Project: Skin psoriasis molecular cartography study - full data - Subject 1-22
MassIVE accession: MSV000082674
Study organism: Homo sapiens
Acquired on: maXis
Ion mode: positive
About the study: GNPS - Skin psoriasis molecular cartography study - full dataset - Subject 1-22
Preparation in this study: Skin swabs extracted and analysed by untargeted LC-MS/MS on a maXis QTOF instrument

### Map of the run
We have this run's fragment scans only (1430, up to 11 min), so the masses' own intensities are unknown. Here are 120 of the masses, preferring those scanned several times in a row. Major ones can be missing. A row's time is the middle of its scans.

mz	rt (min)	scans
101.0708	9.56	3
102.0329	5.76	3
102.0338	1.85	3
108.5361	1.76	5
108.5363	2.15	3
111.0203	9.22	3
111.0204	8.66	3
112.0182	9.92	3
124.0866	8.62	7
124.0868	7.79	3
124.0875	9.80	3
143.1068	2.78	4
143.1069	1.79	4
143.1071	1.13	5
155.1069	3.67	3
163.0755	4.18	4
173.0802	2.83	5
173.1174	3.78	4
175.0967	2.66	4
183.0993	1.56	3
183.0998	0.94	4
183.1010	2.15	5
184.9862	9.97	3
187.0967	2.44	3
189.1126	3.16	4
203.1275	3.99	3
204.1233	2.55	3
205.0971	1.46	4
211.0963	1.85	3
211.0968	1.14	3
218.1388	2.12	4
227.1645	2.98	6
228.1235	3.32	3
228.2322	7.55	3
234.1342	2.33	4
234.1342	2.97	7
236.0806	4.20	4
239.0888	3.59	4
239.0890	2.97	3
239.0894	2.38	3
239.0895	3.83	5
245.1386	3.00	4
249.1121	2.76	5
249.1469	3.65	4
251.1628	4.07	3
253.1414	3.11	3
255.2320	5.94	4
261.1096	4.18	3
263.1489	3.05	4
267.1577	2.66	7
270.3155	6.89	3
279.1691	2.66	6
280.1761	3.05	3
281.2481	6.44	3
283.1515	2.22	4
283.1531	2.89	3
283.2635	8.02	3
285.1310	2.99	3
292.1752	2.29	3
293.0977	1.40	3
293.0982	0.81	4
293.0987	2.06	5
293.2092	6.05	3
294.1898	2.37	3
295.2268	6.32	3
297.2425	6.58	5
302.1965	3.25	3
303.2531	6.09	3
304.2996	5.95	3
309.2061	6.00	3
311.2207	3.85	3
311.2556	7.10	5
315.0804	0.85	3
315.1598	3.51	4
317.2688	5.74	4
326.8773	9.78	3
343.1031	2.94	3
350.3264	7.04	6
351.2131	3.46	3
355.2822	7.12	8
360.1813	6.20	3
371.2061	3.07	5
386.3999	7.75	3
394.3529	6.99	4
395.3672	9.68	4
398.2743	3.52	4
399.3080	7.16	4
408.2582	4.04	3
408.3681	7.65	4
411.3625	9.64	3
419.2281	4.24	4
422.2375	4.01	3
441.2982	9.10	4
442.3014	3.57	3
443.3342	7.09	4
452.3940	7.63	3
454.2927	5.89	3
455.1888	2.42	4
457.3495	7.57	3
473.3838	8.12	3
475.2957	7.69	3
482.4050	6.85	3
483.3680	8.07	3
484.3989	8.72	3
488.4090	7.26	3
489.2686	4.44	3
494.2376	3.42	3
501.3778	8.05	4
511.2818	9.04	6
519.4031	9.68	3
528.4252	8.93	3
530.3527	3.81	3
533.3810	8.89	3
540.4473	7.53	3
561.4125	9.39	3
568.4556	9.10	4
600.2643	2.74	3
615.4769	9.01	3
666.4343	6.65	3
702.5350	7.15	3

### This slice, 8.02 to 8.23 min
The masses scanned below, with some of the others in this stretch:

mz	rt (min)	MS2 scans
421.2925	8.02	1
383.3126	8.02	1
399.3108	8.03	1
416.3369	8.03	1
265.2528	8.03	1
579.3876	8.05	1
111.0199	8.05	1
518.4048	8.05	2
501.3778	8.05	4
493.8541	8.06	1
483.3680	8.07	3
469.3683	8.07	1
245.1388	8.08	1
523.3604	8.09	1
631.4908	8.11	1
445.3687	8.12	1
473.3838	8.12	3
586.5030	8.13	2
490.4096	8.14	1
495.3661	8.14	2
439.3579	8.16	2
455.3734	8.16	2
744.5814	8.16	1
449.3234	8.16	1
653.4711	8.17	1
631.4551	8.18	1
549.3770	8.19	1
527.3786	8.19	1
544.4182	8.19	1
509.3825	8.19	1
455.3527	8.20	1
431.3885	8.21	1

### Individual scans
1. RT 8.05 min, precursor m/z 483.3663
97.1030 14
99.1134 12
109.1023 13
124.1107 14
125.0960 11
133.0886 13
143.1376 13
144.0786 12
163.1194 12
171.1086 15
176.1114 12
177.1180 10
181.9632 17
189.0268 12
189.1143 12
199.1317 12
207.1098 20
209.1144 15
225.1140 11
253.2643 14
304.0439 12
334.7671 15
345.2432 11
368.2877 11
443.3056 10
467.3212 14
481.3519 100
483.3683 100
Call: Tentative composition C28H51O6+. May be an in-source fragment.

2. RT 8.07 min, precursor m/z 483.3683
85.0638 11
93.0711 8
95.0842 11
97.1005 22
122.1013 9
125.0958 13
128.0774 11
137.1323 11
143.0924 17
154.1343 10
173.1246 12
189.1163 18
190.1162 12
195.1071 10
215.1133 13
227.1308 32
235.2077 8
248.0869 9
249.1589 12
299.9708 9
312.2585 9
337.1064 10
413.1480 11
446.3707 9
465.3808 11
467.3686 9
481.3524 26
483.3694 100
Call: Tentative composition C28H51O6+. May be an in-source fragment.

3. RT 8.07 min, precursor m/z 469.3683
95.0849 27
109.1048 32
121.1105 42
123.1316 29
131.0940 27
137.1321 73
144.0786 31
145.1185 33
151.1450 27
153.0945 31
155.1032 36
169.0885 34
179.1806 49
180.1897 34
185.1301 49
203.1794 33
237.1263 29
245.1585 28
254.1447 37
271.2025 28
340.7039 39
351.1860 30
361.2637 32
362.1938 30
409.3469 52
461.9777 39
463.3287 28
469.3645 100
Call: Tentative composition C31H49O3+. Much of the strong signal is not assigned to this ion.

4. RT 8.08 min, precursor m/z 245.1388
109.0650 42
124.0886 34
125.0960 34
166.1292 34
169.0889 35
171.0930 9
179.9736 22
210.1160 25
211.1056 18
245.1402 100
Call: Tentative composition C12H21O5+. This scan alone may not settle the call.

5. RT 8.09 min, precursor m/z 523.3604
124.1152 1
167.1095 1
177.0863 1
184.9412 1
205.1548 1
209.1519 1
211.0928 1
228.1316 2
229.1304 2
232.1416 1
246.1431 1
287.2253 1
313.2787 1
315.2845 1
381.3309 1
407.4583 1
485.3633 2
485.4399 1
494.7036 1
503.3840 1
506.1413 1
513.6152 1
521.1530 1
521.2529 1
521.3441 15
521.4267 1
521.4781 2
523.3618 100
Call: Tentative composition C28H52NaO7+. This scan alone may not settle the call.

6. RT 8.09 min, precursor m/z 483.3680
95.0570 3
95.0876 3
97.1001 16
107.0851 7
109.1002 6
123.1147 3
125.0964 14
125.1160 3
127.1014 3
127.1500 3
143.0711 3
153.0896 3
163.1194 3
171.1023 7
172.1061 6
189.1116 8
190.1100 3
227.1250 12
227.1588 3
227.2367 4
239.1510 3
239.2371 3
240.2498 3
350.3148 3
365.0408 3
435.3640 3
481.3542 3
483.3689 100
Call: Tentative composition C28H51O6+. May be an in-source fragment.

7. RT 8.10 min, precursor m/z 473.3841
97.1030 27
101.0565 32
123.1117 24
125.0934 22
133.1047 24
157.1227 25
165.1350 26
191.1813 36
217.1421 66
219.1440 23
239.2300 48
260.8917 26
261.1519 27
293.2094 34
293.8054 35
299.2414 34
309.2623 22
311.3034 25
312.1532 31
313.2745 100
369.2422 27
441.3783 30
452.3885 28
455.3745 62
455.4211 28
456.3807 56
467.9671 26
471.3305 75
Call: Tentative composition C27H53O6+. Much of the strong signal is not assigned to this ion.

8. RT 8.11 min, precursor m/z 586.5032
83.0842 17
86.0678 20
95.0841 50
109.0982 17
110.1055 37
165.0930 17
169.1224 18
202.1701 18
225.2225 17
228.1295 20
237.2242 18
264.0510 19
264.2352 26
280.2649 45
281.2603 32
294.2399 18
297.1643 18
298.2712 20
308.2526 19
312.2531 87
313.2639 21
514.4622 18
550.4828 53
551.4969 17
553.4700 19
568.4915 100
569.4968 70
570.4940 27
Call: Tentatively the lipid Cer 34:1;O5 (C34H67NO6, [M+H]+).

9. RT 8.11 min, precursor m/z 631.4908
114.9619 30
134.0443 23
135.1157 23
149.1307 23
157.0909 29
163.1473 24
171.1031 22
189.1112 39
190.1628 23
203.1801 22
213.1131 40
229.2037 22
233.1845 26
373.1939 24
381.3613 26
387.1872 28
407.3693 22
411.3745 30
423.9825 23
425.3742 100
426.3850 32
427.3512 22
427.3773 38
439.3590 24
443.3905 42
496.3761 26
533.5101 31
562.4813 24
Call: Tentative composition C39H67O6+. Much of the strong signal is not assigned to this ion.

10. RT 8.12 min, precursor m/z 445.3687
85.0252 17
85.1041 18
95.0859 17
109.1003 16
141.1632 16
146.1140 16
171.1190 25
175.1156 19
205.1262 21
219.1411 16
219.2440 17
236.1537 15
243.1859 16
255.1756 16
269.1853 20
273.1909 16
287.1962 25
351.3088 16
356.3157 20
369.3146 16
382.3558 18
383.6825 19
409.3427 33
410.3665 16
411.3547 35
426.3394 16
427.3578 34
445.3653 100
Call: Tentative composition C29H49O3+. Much of the strong signal is not assigned to this ion.

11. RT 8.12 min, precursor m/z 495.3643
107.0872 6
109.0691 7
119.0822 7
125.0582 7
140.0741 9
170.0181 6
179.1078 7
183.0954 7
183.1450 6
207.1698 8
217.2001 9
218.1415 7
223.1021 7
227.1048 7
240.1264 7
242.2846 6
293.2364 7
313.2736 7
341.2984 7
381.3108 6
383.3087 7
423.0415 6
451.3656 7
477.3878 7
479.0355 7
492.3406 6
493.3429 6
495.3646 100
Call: Composition C27H52NaO6+; not identified further. This ion alone may not settle the call.

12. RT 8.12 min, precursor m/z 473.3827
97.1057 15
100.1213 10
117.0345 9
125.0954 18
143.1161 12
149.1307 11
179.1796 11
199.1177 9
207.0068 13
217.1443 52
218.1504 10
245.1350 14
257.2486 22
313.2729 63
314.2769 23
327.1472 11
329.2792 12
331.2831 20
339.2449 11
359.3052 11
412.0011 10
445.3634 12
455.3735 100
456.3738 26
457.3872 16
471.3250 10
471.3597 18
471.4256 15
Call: Tentative composition C27H53O6+.
Peak assignments: 117.0345: C8H5O+; 125.0954: C8H13O+; 179.1796: C13H23+; 217.1443: C11H21O4+; 257.2486: C16H33O2+; 313.2729: C19H37O3+; 331.2831: C19H39O4+; 455.3735: C27H51O5+

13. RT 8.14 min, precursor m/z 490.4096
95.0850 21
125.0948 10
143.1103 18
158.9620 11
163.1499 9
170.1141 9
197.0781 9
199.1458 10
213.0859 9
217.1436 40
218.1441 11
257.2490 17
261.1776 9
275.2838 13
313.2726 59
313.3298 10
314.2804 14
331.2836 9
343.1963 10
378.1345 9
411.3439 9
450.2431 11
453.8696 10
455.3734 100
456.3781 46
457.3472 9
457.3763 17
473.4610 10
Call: Tentative composition C27H56NO6+.
Peak assignments: 95.0850: C7H11+; 125.0948: C8H13O+; 217.1436: C11H21O4+; 257.2490: C16H33O2+; 313.2726: C19H37O3+; 331.2836: C19H39O4+; 411.3439: C25H47O4+; 455.3734: C27H51O5+

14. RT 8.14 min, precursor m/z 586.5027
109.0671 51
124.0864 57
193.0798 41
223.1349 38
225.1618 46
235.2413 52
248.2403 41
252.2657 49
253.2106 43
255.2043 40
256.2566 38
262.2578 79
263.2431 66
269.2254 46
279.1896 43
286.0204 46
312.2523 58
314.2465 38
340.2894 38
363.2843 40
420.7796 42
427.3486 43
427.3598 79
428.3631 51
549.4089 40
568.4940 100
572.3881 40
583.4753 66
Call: Tentative composition C34H68NO6+. This scan alone may not settle the call. Much of the strong signal is not assigned to this ion.

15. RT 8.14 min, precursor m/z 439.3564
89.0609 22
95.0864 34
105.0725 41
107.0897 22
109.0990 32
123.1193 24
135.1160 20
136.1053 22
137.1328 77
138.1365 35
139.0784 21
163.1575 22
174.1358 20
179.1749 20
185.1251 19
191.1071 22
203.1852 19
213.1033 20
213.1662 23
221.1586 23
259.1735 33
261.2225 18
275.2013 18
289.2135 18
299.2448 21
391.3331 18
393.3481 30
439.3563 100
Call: Composition C30H47O2+; not identified further. Much of the strong signal is not assigned to this ion.

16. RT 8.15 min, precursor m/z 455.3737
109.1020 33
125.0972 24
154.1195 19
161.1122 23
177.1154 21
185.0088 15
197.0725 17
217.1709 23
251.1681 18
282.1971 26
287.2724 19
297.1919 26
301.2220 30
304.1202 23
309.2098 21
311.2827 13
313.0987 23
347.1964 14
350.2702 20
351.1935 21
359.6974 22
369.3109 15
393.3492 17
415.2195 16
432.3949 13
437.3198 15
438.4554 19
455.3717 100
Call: Tentative composition C27H51O5+. This ion alone may not settle the call. Much of the strong signal is not assigned to this ion.

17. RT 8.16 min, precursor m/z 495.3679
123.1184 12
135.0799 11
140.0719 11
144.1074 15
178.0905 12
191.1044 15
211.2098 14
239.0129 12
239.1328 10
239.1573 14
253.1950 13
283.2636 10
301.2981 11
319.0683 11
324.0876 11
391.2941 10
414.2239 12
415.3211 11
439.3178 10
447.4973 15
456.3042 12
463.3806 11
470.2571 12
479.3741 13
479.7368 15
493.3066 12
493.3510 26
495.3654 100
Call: Tentative composition C29H51O6+.

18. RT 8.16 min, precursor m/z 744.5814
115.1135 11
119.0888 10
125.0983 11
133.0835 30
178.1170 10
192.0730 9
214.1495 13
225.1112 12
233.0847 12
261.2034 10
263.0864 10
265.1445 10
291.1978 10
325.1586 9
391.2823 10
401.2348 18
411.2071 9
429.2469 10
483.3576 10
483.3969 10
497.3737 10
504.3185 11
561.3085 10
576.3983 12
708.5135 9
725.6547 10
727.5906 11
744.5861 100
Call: Tentative composition C38H82NO12+. This scan alone may not settle the call.

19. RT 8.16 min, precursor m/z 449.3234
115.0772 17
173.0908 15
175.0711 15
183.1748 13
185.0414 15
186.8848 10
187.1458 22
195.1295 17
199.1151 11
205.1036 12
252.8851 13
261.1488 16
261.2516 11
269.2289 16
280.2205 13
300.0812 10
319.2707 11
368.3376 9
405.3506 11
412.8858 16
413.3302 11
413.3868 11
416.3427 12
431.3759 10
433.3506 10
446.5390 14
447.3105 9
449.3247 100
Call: Tentative composition C25H46NaO5+. This ion alone may not settle the call.

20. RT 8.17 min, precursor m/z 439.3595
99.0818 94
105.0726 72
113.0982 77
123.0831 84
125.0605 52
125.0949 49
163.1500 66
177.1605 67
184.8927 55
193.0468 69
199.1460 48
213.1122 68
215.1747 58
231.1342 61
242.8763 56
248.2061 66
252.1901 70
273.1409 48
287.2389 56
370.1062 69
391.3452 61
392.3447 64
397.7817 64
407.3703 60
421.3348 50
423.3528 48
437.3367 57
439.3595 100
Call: Tentative composition C30H47O2+. This scan alone may not settle the call. Much of the strong signal is not assigned to this ion.

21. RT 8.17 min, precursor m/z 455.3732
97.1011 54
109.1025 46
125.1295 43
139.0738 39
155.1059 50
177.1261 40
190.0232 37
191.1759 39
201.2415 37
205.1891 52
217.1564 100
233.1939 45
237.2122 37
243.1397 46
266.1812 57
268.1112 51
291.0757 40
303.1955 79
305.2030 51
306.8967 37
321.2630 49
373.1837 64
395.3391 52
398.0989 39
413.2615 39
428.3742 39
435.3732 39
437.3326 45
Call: Tentative composition C27H51O5+. This ion alone may not settle the call. Much of the strong signal is not assigned to this ion.

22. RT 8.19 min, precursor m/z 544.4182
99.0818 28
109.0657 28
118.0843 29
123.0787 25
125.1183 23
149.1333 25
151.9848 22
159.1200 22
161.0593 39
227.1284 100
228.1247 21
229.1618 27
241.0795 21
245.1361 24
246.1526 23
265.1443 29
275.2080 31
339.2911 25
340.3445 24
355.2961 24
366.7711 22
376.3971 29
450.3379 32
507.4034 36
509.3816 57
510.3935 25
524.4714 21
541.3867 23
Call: Mass differences fit H2O + NH3 to 509.3816. Small ions: 149.1333 C11H17+, 109.0657 C7H9O+. Formula: undetermined. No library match.

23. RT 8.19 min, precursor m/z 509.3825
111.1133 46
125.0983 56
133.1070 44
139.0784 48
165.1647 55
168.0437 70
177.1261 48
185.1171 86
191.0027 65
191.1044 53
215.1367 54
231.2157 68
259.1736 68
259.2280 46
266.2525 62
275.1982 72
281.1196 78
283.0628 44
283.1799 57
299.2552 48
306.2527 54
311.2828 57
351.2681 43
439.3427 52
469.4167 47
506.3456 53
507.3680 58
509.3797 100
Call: Tentative composition C30H53O6+. This scan alone may not settle the call. Much of the strong signal is not assigned to this ion.

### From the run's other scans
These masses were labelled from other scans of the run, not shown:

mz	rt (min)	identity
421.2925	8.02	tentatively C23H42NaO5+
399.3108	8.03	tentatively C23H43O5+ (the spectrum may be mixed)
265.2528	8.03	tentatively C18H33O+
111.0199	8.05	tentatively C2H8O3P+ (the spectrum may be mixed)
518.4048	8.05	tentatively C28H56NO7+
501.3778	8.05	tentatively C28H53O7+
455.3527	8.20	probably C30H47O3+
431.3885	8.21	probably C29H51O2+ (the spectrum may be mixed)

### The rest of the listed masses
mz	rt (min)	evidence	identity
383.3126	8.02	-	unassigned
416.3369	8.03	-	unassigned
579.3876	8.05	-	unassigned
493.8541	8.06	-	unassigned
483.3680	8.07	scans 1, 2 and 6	tentatively C28H51O6+
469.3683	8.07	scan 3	tentatively C31H49O3+ (the spectrum may be mixed)
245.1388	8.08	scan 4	tentatively C12H21O5+
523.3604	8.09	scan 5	tentatively C28H52NaO7+
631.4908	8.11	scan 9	tentatively C39H67O6+ (the spectrum may be mixed)
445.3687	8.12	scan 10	tentatively C29H49O3+ (the spectrum may be mixed)
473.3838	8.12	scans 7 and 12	tentatively C27H53O6+ (the spectrum may be mixed)
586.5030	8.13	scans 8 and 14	tentatively Cer 34:1;O5, C34H67NO6 [M+H]+
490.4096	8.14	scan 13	tentatively C27H56NO6+
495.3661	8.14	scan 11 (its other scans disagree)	probably C27H52NaO6+
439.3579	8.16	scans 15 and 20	probably C30H47O2+ (the spectrum may be mixed)
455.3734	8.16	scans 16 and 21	tentatively C27H51O5+ (the spectrum may be mixed)
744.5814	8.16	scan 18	tentatively C38H82NO12+
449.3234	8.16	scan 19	tentatively C25H46NaO5+
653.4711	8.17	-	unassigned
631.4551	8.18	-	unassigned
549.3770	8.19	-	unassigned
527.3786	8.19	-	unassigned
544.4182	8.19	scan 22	unassigned
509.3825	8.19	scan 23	tentatively C30H53O6+ (the spectrum may be mixed)